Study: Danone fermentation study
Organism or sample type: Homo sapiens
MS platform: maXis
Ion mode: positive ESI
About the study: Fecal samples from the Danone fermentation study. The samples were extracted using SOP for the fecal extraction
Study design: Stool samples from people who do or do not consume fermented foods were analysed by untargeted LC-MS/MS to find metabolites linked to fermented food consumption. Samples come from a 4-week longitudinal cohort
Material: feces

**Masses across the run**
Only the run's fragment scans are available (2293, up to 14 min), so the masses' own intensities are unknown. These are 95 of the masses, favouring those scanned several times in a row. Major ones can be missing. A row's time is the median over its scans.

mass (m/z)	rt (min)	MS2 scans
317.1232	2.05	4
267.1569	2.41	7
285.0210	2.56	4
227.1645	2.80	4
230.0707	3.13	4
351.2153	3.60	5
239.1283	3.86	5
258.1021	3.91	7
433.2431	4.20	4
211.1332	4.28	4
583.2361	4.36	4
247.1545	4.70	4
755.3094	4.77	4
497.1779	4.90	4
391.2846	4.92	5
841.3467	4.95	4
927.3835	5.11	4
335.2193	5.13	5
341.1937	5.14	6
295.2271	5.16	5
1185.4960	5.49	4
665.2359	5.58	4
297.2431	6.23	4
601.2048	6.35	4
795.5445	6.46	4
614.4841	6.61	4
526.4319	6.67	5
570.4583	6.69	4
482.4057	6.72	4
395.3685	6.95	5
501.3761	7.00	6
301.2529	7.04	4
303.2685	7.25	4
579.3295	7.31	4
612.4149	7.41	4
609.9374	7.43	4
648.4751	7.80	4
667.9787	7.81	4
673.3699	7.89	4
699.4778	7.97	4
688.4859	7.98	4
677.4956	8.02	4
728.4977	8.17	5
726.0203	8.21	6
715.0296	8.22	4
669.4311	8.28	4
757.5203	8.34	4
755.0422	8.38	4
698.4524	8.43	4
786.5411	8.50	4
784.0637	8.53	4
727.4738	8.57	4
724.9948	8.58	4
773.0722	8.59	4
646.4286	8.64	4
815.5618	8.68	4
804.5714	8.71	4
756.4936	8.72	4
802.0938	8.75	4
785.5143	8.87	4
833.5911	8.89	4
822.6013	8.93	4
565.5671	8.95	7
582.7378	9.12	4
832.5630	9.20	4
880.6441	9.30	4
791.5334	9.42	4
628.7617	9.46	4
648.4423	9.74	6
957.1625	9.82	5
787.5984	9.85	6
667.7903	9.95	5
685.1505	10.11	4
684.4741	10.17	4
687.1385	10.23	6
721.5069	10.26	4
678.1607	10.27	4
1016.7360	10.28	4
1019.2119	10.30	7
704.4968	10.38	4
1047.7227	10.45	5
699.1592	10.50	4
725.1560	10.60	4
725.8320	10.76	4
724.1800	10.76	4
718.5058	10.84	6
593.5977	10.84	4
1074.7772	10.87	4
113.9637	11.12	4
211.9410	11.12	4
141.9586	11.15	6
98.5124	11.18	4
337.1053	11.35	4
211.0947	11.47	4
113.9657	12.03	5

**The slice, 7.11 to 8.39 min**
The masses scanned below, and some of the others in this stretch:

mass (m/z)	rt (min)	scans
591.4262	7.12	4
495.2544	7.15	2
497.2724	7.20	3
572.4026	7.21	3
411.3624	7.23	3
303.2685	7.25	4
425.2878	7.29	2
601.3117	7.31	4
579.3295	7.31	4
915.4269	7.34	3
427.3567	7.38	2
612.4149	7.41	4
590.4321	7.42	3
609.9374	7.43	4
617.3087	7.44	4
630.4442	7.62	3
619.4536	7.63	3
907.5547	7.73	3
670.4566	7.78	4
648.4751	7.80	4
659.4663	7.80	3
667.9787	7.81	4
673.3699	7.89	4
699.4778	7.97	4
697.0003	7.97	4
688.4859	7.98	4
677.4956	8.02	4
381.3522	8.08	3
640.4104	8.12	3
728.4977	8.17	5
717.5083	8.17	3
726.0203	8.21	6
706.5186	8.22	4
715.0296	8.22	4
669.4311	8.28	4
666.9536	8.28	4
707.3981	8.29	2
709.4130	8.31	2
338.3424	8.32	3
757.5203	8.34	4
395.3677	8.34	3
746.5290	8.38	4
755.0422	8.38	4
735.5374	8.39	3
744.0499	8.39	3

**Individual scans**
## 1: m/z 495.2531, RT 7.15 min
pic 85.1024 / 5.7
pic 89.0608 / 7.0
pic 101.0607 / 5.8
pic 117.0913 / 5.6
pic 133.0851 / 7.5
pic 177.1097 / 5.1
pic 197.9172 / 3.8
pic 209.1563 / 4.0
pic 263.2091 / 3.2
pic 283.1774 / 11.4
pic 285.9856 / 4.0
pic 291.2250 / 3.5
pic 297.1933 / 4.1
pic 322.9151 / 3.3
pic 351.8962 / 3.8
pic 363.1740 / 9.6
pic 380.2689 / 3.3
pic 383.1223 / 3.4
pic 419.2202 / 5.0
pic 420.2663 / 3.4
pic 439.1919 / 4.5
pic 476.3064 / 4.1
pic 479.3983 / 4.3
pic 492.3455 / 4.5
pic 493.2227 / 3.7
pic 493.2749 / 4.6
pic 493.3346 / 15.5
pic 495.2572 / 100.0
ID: Neutral losses: C4H8 to 439.1919. Fragments with one fitting formula: 117.0913 C6H13O2+. No confident formula. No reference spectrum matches.

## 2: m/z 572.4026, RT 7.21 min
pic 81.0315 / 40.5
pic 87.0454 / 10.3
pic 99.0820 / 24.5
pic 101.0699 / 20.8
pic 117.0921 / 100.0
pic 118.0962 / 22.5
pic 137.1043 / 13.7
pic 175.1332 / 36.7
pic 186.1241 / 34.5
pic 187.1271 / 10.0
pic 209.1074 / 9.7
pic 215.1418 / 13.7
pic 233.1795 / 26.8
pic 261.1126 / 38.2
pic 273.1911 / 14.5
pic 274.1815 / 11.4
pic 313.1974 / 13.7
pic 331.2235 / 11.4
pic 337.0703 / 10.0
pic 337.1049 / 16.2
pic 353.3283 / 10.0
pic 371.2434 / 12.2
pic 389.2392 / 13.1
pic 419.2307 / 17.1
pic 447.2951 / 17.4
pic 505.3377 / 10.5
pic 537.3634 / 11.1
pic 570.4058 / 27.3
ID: Neutral losses: H2O + NH3 to 537.3634. Fragments with one fitting formula: 101.0699 C4H9N2O+. No confident formula. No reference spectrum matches.

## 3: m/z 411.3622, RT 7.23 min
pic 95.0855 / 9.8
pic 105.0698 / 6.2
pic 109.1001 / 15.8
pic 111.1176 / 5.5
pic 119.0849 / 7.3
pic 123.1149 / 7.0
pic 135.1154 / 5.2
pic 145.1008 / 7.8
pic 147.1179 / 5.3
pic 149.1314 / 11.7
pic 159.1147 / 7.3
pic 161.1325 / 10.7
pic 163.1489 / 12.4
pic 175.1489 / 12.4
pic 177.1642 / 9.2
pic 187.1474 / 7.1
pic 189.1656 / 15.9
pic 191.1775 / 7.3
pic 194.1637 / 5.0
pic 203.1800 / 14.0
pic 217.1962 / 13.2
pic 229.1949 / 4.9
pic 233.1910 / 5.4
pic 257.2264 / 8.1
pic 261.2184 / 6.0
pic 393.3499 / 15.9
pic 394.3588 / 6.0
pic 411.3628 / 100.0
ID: Likely formula C29H46O ([M+H]+, ion C29H47O+).
Peaks:
- 95.0855 C7H11+
- 105.0698 C8H9+
- 109.1001 C8H13+
- 111.1176 C8H15+
- 119.0849 C9H11+
- 145.1008 C11H13+
- 149.1314 C11H17+
- 161.1325 C12H17+
- 163.1489 C12H19+
- 175.1489 C13H19+
- 177.1642 C13H21+
- 187.1474 C14H19+
- 203.1800 C15H23+
- 229.1949 C17H25+ (C12H22O lost)
- 233.1910 C16H25O+ (C13H22 lost)
- 257.2264 C19H29+ (C10H18O lost)
- 393.3499 C29H45+ (H2O lost)
- 394.3588 C29H46+•
- 411.3628 C29H47O+ (precursor)
Possible structures for C29H46O [M+H]+ (probability):
- CC1(C)CCC2CCC3(C)C(=CCC4C5(C)CCC(=O)C(C)(C)C5CCC43C)C2C1: 0.29
- CC1CCC2(C)CCC3(C)C(=CCC4C5(C)CCC(=O)C(C)C5CCC43C)C2C1C: 0.03
- other: 0.68

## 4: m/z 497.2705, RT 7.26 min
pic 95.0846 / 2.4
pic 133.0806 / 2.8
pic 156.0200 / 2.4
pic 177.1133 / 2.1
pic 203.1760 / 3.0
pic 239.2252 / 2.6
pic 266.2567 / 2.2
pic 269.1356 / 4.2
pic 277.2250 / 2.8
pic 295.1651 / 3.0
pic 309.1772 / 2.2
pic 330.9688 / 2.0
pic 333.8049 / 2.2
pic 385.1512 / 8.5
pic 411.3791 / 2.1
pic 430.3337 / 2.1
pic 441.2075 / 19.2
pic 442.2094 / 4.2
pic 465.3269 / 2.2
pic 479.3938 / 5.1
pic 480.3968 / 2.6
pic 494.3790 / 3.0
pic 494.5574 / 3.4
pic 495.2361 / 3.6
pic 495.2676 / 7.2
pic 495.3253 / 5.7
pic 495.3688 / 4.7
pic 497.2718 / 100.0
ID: Ion formula probably C28H42NaO4S+.

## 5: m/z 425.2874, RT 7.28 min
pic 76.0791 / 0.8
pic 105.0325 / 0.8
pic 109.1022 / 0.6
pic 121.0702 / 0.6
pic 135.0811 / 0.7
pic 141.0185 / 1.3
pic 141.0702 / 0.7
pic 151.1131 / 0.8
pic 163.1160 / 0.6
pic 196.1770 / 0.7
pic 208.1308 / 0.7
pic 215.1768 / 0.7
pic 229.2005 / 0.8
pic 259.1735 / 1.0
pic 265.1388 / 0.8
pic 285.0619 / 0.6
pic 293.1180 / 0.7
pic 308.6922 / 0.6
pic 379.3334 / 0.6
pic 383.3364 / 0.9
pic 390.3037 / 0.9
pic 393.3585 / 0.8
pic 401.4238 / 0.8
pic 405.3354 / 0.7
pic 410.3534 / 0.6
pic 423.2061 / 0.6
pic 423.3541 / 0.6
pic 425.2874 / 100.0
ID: Ion formula probably C22H42NaO6+. A better scan would help confirm this.

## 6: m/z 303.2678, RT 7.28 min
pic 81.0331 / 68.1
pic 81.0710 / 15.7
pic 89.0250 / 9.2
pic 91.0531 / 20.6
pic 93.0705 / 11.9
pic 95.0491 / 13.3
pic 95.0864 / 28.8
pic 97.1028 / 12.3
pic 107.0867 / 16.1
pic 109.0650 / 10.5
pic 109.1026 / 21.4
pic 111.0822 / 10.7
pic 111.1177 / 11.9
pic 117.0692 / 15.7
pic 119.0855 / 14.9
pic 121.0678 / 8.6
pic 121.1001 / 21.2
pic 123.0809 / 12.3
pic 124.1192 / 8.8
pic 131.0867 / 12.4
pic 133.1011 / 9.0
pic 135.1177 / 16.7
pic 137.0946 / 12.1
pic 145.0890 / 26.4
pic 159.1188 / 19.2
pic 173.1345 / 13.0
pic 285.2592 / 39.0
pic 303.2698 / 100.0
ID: Composition C21H35O+; not identified further. A better scan would help confirm this.

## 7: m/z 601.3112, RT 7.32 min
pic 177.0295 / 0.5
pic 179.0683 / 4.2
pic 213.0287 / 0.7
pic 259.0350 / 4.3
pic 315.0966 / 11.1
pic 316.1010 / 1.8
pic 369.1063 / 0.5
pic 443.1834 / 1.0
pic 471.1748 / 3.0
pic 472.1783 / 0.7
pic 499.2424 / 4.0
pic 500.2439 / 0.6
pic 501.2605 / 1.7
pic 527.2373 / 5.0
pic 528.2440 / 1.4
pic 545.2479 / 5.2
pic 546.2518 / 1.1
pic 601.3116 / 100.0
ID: Likely formula C28H51O10P ([M+Na]+, ion C28H51NaO10P+).
Peaks:
- 177.0295 C4H11NaO4P+
- 179.0683 C8H12NaO3+
- 213.0287 C7H11NaO4P+
- 315.0966 C12H21NaO6P+
- 369.1063 C15H23NaO7P+
- 471.1748 C20H33NaO9P+ (C8H18O lost)
- 527.2373 C24H41NaO9P+ (C4H10O lost)
- 528.2440 C24H42NaO9P+•
- 545.2479 C24H43NaO10P+ (C4H8 lost)
- 601.3116 C28H51NaO10P+ (precursor)

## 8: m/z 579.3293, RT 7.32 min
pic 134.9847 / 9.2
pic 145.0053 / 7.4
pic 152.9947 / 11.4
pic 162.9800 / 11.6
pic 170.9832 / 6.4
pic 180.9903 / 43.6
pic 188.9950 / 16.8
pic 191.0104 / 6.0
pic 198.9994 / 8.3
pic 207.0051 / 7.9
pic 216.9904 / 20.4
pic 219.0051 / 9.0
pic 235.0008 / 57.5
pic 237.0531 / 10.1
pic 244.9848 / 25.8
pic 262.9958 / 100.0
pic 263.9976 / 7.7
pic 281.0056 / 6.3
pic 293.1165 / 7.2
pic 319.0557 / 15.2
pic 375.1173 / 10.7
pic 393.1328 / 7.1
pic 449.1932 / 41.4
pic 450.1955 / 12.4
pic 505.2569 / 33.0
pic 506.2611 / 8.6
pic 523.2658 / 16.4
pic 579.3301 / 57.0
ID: Appears at about the same time as scan 7, and the two masses fit one molecule, C28H51O10P, as [M+Na]+ there and [M+H]+ here. So this ion is probably C28H52O10P+.
Peaks:
- 134.9847 C3H4O4P+
- 145.0053 C5H6O3P+
- 152.9947 C3H6O5P+
- 170.9832 C6H4O4P+
- 180.9903 C4H6O6P+
- 188.9950 C6H6O5P+
- 191.0104 C6H8O5P+
- 198.9994 C4H8O7P+
- 207.0051 C6H8O6P+
- 216.9904 C7H6O6P+
- 219.0051 C7H8O6P+
- 235.0008 C7H8O7P+
- 244.9848 C8H6O7P+
- 281.0056 C8H10O9P+
- 293.1165 C19H17O3+
- 449.1932 C20H34O9P+ (C8H18O lost)
- 505.2569 C24H42O9P+ (C4H10O lost)
- 523.2658 C24H44O10P+ (C4H8 lost)
- 579.3301 C28H52O10P+ (precursor)

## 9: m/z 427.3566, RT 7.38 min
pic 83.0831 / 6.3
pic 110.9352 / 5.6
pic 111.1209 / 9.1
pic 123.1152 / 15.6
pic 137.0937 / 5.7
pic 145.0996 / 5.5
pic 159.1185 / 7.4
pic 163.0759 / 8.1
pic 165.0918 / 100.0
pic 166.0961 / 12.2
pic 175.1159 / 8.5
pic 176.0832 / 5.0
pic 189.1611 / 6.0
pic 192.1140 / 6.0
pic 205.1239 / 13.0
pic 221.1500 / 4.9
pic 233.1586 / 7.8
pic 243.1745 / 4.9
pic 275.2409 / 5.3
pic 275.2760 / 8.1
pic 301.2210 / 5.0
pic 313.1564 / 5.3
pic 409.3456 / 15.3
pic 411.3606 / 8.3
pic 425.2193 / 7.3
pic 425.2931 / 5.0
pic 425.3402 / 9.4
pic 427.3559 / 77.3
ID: Likely formula C29H46O2 ([M+H]+, ion C29H47O2+).

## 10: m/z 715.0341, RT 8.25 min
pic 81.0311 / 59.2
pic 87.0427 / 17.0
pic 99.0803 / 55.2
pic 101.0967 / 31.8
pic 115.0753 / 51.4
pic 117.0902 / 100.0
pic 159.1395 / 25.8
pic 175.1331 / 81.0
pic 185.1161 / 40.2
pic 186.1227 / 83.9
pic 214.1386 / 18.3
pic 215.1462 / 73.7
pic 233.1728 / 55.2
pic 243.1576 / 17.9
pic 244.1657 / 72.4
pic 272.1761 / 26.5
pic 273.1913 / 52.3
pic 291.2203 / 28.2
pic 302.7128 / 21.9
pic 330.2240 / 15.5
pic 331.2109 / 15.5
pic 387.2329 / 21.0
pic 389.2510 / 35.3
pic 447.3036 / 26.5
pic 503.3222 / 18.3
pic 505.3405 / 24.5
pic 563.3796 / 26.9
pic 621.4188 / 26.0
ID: Fragments with one fitting formula: 115.0753 C6H11O2+, 101.0967 C6H13O+. No confident formula. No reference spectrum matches.

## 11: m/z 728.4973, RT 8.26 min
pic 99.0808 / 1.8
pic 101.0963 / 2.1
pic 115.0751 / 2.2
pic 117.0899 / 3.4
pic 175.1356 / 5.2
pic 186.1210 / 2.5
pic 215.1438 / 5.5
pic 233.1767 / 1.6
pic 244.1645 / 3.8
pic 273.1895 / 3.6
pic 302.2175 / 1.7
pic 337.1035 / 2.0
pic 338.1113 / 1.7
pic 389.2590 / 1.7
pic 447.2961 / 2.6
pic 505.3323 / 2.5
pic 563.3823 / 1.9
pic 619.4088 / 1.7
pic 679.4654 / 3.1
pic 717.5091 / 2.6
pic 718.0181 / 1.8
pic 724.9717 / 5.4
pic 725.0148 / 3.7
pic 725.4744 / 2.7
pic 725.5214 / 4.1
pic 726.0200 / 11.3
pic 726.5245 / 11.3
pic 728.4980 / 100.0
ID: Fragments with one fitting formula: 101.0963 C6H13O+, 99.0808 C6H11O+. No confident formula. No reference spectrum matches.

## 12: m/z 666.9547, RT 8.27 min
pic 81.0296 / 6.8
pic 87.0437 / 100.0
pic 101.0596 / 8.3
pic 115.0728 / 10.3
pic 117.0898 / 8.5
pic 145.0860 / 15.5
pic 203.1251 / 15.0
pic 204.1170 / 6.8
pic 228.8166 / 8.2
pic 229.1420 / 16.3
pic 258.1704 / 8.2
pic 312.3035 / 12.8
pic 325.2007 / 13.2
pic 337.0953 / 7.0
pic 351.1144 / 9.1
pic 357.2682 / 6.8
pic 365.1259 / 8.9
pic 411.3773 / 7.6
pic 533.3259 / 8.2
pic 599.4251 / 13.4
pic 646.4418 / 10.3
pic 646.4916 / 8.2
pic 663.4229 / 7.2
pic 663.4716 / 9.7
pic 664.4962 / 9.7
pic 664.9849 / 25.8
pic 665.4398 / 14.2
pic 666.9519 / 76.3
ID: Fragments with one fitting formula: 145.0860 C7H13O3+, 87.0437 C4H7O2+. No confident formula. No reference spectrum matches.

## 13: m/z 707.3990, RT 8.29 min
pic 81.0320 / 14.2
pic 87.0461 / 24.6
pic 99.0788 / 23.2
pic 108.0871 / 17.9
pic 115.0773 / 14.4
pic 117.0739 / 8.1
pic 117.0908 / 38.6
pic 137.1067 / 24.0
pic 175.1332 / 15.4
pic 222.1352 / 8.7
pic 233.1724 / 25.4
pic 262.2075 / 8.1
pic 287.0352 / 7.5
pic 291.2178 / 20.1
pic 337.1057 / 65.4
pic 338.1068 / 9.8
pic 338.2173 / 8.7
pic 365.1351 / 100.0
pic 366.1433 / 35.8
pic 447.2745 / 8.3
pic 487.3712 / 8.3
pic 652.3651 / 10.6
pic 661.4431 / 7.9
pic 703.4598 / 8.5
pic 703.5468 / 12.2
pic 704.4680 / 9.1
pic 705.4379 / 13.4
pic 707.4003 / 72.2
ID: Fragments with one fitting formula: 137.1067 C8H13N2+. No confident formula. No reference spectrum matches.

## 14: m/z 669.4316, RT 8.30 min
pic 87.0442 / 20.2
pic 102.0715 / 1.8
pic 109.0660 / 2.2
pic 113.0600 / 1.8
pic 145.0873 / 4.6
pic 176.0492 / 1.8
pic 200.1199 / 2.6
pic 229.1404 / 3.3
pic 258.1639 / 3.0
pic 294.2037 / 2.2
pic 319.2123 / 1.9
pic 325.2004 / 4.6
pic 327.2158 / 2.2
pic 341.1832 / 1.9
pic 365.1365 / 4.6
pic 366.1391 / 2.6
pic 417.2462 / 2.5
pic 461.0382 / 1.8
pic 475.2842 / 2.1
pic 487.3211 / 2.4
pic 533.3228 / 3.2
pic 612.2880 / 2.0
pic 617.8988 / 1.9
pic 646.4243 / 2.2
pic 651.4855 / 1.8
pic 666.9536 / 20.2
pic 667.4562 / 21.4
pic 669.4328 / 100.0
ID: Fragments with one fitting formula: 113.0600 C6H9O2+, 87.0442 C4H7O2+. No confident formula. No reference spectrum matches.

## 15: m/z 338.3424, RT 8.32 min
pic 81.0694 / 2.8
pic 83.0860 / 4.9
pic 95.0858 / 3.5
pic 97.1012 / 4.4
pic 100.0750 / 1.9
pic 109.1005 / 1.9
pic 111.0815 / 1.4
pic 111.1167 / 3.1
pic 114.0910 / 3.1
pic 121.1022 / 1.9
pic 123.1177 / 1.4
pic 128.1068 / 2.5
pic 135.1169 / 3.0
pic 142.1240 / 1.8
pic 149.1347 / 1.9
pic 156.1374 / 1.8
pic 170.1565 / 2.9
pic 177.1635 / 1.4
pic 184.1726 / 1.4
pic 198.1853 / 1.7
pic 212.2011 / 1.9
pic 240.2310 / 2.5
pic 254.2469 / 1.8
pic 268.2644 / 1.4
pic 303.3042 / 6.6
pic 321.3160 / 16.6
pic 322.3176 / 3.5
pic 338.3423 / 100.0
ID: Tentatively the lipid FA 22:1 amide (C22H43NO, [M+H]+).
Peaks:
- 81.0694 C6H9+
- 83.0860 C6H11+
- 95.0858 C7H11+
- 97.1012 C7H13+
- 100.0750 C5H10NO+
- 109.1005 C8H13+
- 111.1167 C8H15+
- 114.0910 C6H12NO+
- 128.1068 C7H14NO+
- 135.1169 C10H15+
- 156.1374 C9H18NO+ (C13H26 lost)
- 177.1635 C13H21+
- 198.1853 C12H24NO+ (C10H20 lost)
- 212.2011 C13H26NO+ (C9H18 lost)
- 240.2310 C15H30NO+ (C7H14 lost)
- 254.2469 C16H32NO+ (C6H12 lost)
- 268.2644 C17H34NO+ (C5H10 lost)
- 303.3042 C22H39+ (H2O + NH3 lost)
- 321.3160 C22H41O+ (NH3 lost)
- 338.3423 C22H44NO+ (precursor)

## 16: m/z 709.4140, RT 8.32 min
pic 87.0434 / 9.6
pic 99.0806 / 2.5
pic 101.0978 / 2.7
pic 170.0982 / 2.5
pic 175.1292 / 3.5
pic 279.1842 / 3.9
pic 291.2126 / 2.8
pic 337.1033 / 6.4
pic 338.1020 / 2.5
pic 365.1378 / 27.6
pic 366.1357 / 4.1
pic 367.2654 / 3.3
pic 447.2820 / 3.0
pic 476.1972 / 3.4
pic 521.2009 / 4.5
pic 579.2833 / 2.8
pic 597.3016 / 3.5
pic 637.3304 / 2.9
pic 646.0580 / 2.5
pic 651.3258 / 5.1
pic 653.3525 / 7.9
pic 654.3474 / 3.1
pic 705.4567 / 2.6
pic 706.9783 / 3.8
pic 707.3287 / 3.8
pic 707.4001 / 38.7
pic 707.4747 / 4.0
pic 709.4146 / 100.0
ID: Neutral losses: C4H8 to 653.3525. Fragments with one fitting formula: 99.0806 C6H11O+, 87.0434 C4H7O2+. No confident formula. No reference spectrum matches.

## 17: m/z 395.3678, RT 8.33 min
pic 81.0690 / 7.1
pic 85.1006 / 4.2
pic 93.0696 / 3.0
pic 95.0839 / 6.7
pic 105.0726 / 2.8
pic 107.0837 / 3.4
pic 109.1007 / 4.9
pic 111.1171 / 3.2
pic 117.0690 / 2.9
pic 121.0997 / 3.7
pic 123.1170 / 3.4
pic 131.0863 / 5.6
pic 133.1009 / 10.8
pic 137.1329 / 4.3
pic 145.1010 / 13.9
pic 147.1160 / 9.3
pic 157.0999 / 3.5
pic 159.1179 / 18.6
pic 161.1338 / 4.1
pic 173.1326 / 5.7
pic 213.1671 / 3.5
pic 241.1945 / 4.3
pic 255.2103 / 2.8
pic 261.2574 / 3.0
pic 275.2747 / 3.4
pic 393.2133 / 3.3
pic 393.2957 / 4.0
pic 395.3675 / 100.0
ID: Ion formula probably C29H47+.
Peaks:
- 81.0690 C6H9+
- 85.1006 C6H13+
- 93.0696 C7H9+
- 109.1007 C8H13+
- 111.1171 C8H15+
- 117.0690 C9H9+
- 123.1170 C9H15+
- 131.0863 C10H11+
- 133.1009 C10H13+
- 137.1329 C10H17+
- 145.1010 C11H13+
- 147.1160 C11H15+
- 173.1326 C13H17+
- 241.1945 C18H25+ (C11H22 lost)
- 255.2103 C19H27+ (C10H20 lost)
- 261.2574 C19H33+ (C10H14 lost)
- 395.3675 C29H47+ (precursor)
Possible structures (probability):
- Ikshusterol, CCC(CCC(C)C1CCC2C3C(O)C=C4CC(O)CCC4(C)C3CCC12C)C(C)C as [M+H-2H2O]+: 0.19
- Stigmast-4-ene-3,6-diol, CCC(CCC(C)C1CCC2C3CC(O)C4=CC(O)CCC4(C)C3CCC12C)C(C)C as [M+H-2H2O]+: 0.04
- CCC(CCC(C)C1CCC2C3C=CC4=CC=CCC4(C)C3CCC12C)C(C)C as [M+H]+: 0.04
- other: 0.73

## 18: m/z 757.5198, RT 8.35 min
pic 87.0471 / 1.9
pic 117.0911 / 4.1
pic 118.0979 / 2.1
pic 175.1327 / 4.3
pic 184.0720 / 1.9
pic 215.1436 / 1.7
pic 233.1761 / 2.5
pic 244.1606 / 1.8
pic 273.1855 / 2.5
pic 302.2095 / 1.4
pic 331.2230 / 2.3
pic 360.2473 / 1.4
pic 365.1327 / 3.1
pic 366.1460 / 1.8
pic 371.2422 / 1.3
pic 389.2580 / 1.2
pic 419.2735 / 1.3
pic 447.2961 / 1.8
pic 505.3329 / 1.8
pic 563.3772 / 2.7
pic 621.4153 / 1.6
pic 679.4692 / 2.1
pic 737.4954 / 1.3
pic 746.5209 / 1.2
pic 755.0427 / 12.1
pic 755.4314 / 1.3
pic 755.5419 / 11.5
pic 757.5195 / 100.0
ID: Neutral losses: C6H6 to 679.4692. Fragments with one fitting formula: 118.0979 C4H12N3O+, 117.0911 C6H13O2+. No confident formula. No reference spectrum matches.

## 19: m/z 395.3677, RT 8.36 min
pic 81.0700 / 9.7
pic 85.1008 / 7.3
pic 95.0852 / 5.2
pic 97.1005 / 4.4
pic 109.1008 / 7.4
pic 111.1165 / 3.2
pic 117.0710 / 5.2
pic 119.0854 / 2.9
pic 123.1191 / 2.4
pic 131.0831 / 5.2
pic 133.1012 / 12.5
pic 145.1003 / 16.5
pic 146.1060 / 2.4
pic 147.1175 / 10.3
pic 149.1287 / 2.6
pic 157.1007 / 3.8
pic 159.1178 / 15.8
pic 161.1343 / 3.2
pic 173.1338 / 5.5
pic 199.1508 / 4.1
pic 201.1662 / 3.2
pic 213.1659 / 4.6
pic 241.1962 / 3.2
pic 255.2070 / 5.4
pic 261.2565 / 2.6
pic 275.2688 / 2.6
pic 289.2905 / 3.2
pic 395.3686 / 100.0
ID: Ion formula probably C29H47+.
Peaks:
- 81.0700 C6H9+
- 85.1008 C6H13+
- 95.0852 C7H11+
- 97.1005 C7H13+
- 109.1008 C8H13+
- 111.1165 C8H15+
- 119.0854 C9H11+
- 133.1012 C10H13+
- 145.1003 C11H13+
- 147.1175 C11H15+
- 157.1007 C12H13+
- 261.2565 C19H33+ (C10H14 lost)
- 395.3686 C29H47+ (precursor)
Possible structures (probability):
- Ikshusterol, CCC(CCC(C)C1CCC2C3C(O)C=C4CC(O)CCC4(C)C3CCC12C)C(C)C as [M+H-2H2O]+: 0.19
- Stigmast-4-ene-3,6-diol, CCC(CCC(C)C1CCC2C3CC(O)C4=CC(O)CCC4(C)C3CCC12C)C(C)C as [M+H-2H2O]+: 0.04
- CCC(CCC(C)C1CCC2C3C=CC4=CC=CCC4(C)C3CCC12C)C(C)C as [M+H]+: 0.04
- other: 0.73

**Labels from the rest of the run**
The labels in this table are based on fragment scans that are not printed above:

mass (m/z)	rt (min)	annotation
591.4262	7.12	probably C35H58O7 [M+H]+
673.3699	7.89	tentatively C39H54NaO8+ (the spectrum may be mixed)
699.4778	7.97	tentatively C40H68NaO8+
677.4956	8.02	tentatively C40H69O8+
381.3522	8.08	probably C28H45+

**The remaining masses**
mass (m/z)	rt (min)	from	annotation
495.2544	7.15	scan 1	unknown
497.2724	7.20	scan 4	tentatively C28H42NaO4S+
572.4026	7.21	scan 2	unknown
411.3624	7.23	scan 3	probably C29H46O [M+H]+
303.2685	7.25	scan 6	probably C21H35O+
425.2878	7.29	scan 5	tentatively C22H42NaO6+
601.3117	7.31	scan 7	probably C28H51O10P [M+Na]+
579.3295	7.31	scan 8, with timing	probably [M+H]+ of the molecule that gives 601.3117 (C28H51O10P)
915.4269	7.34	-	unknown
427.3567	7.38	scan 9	probably C29H46O2 [M+H]+
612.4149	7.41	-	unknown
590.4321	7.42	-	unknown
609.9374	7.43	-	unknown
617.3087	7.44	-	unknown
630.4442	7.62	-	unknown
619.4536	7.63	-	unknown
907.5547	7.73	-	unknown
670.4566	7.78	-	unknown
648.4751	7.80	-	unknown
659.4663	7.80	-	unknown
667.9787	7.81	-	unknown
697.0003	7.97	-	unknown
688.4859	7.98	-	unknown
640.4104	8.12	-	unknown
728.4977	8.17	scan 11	unknown
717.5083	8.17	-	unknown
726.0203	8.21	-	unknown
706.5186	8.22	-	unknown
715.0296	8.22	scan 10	unknown
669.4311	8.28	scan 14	unknown
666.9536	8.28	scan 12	unknown
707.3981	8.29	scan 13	unknown
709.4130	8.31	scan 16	unknown
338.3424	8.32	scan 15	tentatively FA 22:1 amide, C22H43NO [M+H]+, usually a lab contaminant
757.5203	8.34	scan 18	unknown
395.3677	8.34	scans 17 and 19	tentatively C29H47+
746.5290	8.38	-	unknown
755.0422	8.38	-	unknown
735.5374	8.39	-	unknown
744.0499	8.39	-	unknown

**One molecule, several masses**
- At 7.31 min, 2 masses probably come from one molecule, C28H51O10P: 601.3117 [M+Na]+ and 579.3295 [M+H]+.